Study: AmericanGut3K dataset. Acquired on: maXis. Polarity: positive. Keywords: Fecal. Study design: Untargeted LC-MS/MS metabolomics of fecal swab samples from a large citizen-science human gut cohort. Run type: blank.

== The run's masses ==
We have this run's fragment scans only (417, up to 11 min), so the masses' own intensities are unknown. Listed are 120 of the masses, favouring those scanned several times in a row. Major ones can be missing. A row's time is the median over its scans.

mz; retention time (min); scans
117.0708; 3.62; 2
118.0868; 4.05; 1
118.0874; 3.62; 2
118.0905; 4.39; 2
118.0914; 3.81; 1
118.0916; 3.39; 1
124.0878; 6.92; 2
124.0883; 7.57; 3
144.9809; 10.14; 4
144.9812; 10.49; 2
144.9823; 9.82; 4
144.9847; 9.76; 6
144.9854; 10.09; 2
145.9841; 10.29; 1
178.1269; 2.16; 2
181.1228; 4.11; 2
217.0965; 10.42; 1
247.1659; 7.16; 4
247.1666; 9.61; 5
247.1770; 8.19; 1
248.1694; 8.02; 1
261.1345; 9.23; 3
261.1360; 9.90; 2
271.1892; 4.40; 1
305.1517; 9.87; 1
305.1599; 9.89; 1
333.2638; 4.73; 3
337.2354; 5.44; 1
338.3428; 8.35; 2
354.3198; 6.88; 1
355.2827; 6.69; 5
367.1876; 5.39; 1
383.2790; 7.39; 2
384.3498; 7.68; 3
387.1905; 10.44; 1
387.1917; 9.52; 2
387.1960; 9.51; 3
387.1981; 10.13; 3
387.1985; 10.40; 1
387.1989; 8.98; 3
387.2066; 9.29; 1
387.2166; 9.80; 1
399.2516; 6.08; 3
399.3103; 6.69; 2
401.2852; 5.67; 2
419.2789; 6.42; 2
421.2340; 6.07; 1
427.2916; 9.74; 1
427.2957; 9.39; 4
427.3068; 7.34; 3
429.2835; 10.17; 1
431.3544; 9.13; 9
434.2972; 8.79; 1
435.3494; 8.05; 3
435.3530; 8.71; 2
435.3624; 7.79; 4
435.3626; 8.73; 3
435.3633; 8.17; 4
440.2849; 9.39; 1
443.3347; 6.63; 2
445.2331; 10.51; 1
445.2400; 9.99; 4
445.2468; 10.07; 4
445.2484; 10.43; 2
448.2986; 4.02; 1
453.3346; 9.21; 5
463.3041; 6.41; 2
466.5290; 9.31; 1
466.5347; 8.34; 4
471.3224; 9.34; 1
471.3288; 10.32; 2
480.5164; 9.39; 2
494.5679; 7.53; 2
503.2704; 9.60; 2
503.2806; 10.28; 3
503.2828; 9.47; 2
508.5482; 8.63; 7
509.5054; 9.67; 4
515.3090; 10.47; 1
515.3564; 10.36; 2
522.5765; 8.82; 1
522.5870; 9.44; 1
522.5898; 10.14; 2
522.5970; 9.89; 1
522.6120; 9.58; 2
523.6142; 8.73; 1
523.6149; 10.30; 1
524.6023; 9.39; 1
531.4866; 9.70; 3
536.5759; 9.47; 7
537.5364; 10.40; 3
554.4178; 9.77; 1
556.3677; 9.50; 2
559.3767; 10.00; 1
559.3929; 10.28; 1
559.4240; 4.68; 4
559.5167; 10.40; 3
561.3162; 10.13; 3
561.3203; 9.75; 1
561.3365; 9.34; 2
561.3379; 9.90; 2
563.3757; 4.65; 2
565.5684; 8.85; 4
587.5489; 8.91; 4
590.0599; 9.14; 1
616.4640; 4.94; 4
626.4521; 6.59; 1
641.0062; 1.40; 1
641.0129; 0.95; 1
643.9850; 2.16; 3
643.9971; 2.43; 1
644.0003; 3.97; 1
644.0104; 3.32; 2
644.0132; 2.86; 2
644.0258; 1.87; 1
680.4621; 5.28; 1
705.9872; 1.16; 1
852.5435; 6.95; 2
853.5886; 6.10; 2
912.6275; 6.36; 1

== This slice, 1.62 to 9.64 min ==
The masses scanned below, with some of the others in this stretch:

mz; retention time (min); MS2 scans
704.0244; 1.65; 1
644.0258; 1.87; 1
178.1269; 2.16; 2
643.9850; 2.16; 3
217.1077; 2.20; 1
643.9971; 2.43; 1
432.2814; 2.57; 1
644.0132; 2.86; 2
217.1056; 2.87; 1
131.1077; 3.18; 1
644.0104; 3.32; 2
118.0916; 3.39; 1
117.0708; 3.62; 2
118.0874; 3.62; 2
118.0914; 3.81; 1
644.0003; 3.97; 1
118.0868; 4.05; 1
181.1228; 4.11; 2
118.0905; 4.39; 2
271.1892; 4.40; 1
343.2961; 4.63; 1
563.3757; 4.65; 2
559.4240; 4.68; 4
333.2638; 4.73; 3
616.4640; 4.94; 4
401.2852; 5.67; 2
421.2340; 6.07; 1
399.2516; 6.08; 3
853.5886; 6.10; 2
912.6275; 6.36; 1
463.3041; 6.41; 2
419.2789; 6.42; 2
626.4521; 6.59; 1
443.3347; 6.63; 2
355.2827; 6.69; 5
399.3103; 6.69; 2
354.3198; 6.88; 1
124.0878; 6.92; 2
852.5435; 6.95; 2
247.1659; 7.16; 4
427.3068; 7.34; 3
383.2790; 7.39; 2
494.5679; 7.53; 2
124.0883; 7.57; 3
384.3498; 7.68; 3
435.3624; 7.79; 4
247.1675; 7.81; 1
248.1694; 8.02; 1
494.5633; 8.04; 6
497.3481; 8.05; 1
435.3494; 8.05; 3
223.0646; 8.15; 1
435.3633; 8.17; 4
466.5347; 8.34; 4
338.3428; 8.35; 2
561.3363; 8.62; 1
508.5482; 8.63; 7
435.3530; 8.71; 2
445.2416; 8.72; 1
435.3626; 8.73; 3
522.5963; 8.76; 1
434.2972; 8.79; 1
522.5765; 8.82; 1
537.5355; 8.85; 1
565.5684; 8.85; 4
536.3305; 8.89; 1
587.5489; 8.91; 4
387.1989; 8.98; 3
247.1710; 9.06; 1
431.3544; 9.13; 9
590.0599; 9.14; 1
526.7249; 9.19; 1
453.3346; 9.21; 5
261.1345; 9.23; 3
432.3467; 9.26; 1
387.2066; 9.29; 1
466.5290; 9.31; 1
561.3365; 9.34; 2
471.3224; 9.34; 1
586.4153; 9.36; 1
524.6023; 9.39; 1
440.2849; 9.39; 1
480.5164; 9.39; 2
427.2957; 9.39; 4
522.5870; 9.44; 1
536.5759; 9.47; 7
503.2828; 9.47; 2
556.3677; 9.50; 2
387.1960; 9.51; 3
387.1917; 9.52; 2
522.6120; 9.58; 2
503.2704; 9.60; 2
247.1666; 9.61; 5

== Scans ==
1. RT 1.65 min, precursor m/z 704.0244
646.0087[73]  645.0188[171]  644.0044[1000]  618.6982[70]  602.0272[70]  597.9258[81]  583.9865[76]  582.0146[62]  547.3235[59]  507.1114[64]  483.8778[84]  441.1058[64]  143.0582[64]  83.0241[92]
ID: Neutral losses: C2H4O2 to 644.0044. Small ions: 83.0241 C3H3N2O+.

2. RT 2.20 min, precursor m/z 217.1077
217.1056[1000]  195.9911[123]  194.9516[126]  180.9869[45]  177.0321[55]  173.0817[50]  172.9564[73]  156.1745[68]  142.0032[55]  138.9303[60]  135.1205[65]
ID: Ion formula probably C10H17O5+. This scan alone may not settle the call.

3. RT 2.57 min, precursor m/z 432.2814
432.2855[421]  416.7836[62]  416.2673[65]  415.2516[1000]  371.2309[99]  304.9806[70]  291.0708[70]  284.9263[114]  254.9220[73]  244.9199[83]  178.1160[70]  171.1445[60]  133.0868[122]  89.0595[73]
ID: Ion formula probably C18H42NO10+. The call may need more than this one scan. Confidence 0.59.
Chance of each structure for C18H38O10 [M+NH4]+:
- Nonaethylene glycol, OCCOCCOCCOCCOCCOCCOCCOCCOCCO: 41%
- none of these: 59%
Assigned peaks:
- 89.0595 C4H9O2+
- 415.2516 C18H39O10+ loss of NH3

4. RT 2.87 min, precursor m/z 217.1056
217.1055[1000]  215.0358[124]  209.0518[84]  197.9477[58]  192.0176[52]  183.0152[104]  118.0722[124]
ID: Ion formula probably C10H17O5+. This scan alone may not settle the call.

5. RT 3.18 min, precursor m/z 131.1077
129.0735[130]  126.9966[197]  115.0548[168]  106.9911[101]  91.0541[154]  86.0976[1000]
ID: Not annotated.

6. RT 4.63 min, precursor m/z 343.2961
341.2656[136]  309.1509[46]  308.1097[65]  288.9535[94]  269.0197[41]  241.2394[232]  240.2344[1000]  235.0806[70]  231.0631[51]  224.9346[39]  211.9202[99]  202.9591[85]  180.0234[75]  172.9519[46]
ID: The ion is C19H39N2O3+.

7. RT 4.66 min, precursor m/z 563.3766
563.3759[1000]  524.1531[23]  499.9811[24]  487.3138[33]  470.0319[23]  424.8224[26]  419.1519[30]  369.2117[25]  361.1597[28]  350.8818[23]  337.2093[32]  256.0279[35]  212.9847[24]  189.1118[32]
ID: The ion is C27H56NaO10+. This ion alone may not settle the call.

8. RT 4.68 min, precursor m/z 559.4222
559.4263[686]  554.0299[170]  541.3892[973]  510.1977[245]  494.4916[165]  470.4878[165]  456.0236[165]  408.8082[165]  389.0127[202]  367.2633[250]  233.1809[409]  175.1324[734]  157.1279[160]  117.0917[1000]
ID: Small ions: 117.0917 C6H13O2+.

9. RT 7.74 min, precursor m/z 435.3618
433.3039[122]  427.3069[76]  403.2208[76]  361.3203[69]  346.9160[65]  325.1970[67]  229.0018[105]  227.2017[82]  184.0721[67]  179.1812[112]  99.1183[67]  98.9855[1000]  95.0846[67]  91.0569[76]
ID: The ion is C24H52O4P+. This scan alone may not settle the call.

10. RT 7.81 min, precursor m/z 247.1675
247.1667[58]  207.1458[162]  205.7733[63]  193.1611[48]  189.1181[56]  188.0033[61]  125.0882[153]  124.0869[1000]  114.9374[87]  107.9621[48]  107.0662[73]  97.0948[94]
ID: Ion formula probably C12H19N6+. This scan alone may not settle the call. Confidence 0.88.
Assigned peaks:
- 124.0869 C6H10N3+
- 247.1667 C12H19N6+ (precursor)

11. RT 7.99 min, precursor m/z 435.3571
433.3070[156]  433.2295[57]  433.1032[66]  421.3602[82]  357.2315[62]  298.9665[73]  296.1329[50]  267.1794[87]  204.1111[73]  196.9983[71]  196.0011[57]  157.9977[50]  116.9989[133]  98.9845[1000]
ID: [M+H]+ of C24H51O4P; best candidate, uncertain: Tris(2-ethylhexyl)phosphate, CCCCC(CC)COP(=O)(OCC(CC)CCCC)OCC(CC)CCCC. Confidence 0.52. Class: Organic phosphoric acids and derivatives. This scan alone may not settle the call.
Chance of each structure for C24H51O4P [M+H]+:
- Tris(2-ethylhexyl)phosphate, CCCCC(CC)COP(=O)(OCC(CC)CCCC)OCC(CC)CCCC: 52%
- none of these: 48%
Assigned peaks:
- 98.9845 H4O4P+

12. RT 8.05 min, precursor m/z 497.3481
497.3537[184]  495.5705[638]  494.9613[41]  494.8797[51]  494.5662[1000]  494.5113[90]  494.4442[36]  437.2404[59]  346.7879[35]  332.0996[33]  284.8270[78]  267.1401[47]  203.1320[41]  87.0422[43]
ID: Ion formula probably C28H49O7+. This scan alone may not settle the call. Some main peaks are unassigned, so the spectrum may be mixed.

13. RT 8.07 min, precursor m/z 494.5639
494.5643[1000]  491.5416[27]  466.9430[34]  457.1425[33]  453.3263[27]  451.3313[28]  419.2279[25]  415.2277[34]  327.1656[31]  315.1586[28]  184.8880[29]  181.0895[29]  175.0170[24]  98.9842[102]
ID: Ion formula probably C34H72N+. This scan alone may not settle the call.

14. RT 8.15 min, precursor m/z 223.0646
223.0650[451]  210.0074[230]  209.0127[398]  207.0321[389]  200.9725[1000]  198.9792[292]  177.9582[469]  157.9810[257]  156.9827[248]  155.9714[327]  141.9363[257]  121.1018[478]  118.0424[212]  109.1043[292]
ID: Ion formula probably C9H19S3+. This scan alone may not settle the call. Some main peaks are unassigned, so the spectrum may be mixed.

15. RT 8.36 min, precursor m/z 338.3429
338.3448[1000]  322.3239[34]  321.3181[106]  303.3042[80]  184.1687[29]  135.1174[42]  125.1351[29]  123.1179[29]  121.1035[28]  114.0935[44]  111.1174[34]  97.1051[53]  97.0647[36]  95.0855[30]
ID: Neutral losses: H2O + NH3 to 303.3042. Small ions: 135.1174 C10H15+, 111.1174 C8H15+, 95.0855 C7H11+.

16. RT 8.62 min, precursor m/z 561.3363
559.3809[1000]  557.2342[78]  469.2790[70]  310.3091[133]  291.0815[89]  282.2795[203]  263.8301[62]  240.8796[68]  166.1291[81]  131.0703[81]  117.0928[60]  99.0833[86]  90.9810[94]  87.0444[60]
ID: Small ions: 131.0703 C6H11O3+, 87.0444 C4H7O2+.

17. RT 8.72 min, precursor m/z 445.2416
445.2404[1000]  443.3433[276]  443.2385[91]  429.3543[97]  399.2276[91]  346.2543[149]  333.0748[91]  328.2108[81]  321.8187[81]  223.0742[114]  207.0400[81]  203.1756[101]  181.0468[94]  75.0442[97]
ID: Small ions: 75.0442 C3H7O2+.

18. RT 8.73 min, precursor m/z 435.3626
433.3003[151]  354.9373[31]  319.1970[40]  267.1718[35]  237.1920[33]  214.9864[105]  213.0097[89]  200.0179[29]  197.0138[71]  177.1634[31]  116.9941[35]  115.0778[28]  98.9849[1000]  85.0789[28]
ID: [M+H]+ of C24H51O4P; best candidate, uncertain: Tris(2-ethylhexyl)phosphate, CCCCC(CC)COP(=O)(OCC(CC)CCCC)OCC(CC)CCCC. Confidence 0.64. Class: Organic phosphoric acids and derivatives.
Chance of each structure for C24H51O4P [M+H]+:
- Tris(2-ethylhexyl)phosphate, CCCCC(CC)COP(=O)(OCC(CC)CCCC)OCC(CC)CCCC: 64%
- dodecyl dihexyl phosphate, CCCCCCCCCCCCOP(=O)(OCCCCCC)OCCCCCC: 8%
- trioctyl phosphate, CCCCCCCCOP(=O)(OCCCCCCCC)OCCCCCCCC: 6%
- didodecyl hydrogen phosphate, CCCCCCCCCCCCOP(=O)(O)OCCCCCCCCCCCC: 3%
- none of these: 19%
Assigned peaks:
- 98.9849 H4O4P+

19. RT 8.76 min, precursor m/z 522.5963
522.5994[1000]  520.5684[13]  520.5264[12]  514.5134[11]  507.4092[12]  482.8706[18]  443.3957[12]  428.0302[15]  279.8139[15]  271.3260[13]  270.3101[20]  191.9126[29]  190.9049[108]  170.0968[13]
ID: Ion formula probably C36H76N+. This scan alone may not settle the call.

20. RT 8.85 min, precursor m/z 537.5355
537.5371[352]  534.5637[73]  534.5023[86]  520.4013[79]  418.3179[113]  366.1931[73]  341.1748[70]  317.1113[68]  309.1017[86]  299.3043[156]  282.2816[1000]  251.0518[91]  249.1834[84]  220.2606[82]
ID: Ion C34H69N2O2+, likely [M+H]+ of C34H68N2O2; structure open.

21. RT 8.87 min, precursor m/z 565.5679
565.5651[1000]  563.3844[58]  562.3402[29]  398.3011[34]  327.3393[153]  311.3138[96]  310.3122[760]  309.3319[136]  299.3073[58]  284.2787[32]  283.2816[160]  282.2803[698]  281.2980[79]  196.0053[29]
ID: The ion is C36H73N2O2+. This scan alone may not settle the call.

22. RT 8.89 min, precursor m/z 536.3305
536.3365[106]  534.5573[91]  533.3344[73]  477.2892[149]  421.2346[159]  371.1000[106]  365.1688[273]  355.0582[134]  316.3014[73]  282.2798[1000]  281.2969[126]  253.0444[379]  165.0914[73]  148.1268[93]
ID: Small ions: 165.0914 C10H13O2+.

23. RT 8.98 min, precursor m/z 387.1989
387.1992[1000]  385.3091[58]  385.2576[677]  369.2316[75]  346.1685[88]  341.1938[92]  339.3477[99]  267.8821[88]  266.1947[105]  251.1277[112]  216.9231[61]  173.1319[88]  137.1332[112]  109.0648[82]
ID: Neutral losses: CH2O2 to 341.1938. Small ions: 173.1319 C13H17+, 137.1332 C10H17+, 109.0648 C7H9O+.

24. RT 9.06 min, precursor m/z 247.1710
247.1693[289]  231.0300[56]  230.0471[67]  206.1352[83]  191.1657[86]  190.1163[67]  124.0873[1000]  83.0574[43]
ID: Ion formula probably C16H23O2+. This scan alone may not settle the call. Confidence 0.59.

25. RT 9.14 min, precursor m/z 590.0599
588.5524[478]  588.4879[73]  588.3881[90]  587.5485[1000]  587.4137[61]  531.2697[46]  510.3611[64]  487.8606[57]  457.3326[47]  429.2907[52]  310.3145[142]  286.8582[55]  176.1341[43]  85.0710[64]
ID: Reads as inorganic or metal-containing ion. This scan alone may not settle the call. Confidence 0.76.

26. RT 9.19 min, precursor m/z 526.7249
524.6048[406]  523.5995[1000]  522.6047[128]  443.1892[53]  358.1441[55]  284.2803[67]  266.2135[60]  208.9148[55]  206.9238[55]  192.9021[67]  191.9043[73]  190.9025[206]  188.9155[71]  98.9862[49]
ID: Reads as inorganic or metal-containing ion. This scan alone may not settle the call. Confidence 0.54.

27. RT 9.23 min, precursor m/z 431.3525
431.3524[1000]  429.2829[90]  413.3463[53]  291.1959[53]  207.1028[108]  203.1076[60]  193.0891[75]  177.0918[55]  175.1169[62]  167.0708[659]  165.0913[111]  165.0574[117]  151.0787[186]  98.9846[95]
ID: The ion is C28H47O3+. This scan alone may not settle the call. Confidence 0.93.
Assigned peaks:
- 165.0913 C10H13O2+
- 167.0708 C9H11O3+
- 291.1959 C18H27O3+
- 431.3524 C28H47O3+ (precursor)

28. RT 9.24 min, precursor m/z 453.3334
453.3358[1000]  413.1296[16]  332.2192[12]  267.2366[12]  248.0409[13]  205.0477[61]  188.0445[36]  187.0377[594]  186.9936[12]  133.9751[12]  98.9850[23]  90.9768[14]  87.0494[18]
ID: Ion formula probably C30H45O3+. This scan alone may not settle the call. Confidence 0.88.
Assigned peaks:
- 187.0377 C11H7O3+
- 453.3358 C30H45O3+ (precursor)

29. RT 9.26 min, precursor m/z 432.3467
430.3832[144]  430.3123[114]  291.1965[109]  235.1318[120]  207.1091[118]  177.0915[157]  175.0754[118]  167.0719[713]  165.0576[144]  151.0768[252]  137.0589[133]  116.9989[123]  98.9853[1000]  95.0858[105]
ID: Small ions: 95.0858 C7H11+.

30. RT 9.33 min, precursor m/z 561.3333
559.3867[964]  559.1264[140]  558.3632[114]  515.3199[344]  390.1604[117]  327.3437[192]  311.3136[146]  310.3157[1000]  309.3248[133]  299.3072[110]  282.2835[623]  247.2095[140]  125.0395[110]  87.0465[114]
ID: Unassigned.

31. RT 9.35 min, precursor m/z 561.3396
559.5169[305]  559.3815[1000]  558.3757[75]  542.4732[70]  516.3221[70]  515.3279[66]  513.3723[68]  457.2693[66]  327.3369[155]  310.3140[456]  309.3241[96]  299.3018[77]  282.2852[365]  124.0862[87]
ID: Small ions: 124.0862 C6H10N3+.

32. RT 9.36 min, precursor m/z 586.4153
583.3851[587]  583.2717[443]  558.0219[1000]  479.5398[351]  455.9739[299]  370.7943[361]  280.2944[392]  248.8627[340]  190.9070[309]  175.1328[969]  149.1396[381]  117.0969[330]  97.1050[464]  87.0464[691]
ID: Small ions: 149.1396 C5H17N4O+.

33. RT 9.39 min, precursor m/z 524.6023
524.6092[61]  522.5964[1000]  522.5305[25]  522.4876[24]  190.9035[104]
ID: Reads as inorganic or metal-containing ion. Confidence 0.80.

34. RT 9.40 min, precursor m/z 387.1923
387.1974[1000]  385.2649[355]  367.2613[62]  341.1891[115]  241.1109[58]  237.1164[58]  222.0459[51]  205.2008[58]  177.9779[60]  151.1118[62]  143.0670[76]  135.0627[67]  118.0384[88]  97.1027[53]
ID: Small ions: 151.1118 C10H15O+.

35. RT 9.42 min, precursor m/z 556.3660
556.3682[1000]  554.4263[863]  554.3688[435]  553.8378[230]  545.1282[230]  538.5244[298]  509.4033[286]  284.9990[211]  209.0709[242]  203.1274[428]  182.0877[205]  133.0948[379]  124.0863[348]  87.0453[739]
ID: Small ions: 124.0863 C6H10N3+.

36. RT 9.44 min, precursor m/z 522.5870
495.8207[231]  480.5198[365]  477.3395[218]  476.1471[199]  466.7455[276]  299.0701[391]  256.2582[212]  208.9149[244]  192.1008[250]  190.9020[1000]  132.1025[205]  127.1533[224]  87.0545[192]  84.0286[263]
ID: Small ions: 132.1025 C6H14NO2+, 87.0545 C3H7N2O+.

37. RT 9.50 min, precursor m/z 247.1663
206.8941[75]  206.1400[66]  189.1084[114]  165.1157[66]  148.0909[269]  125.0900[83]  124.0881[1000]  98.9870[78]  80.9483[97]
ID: The ion is C12H19N6+. This scan alone may not settle the call.

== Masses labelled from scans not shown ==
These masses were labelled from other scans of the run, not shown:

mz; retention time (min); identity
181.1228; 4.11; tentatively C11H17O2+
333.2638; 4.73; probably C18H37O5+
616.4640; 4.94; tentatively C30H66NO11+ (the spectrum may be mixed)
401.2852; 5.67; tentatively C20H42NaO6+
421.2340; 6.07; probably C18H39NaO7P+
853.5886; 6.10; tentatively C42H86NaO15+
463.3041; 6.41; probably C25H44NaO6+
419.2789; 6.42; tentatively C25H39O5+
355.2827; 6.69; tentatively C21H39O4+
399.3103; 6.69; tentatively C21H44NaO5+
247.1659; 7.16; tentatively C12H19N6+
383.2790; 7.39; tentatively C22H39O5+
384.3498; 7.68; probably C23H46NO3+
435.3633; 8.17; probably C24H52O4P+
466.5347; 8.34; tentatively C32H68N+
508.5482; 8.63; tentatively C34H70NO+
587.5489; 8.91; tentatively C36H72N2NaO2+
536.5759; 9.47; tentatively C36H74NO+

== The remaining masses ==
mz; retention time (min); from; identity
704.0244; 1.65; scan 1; unknown
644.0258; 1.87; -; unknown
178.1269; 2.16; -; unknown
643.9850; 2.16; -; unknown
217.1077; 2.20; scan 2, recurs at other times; tentatively C10H17O5+ (perhaps background, or a peak's tail)
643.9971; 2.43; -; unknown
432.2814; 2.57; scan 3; tentatively C18H42NO10+
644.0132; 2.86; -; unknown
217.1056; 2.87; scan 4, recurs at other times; tentatively C10H17O5+ (perhaps background, or a peak's tail)
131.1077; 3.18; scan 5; unknown
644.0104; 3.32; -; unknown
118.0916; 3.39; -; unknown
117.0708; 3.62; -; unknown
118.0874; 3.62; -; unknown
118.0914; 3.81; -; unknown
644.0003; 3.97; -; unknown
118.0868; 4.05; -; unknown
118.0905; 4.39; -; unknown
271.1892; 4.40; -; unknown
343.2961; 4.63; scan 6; probably C19H39N2O3+
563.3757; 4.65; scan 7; probably C27H56NaO10+
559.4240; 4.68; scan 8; unknown
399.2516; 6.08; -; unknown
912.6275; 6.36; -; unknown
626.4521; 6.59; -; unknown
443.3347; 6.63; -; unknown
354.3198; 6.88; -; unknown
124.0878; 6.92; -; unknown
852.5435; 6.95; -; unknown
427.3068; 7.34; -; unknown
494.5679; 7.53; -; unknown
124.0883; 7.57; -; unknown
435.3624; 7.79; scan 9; probably C24H52O4P+
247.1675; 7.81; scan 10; tentatively C12H19N6+
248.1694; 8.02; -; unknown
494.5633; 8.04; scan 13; tentatively C34H72N+
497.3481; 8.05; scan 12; tentatively C28H49O7+ (the spectrum may be mixed)
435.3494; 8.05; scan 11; tentatively Tris(2-ethylhexyl)phosphate, C24H51O4P [M+H]+, usually a lab contaminant
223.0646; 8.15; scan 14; tentatively C9H19S3+ (the spectrum may be mixed)
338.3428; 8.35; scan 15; unknown
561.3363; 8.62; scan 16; unknown
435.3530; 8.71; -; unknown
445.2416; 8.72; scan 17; unknown
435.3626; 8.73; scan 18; tentatively Tris(2-ethylhexyl)phosphate, C24H51O4P [M+H]+, usually a lab contaminant
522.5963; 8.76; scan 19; tentatively C36H76N+
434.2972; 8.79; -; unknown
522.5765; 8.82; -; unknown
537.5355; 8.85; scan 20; probably C34H68N2O2 [M+H]+
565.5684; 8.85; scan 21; probably C36H73N2O2+
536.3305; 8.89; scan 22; unknown
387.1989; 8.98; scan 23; unknown
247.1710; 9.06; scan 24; tentatively C16H23O2+
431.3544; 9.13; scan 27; probably C28H47O3+
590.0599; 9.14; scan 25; probably an inorganic or metal-containing ion
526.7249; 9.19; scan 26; probably an inorganic or metal-containing ion
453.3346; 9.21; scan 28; tentatively C30H45O3+
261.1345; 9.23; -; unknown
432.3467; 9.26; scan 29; unknown
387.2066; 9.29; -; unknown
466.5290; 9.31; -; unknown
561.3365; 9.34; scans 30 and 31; unknown
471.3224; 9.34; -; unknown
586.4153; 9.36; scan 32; unknown
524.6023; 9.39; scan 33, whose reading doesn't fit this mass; unknown
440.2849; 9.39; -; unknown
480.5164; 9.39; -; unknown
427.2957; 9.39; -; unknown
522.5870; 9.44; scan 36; unknown
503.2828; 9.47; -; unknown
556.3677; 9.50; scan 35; unknown
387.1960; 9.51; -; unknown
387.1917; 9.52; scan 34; unknown
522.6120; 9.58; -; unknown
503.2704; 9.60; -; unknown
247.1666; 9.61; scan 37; probably C12H19N6+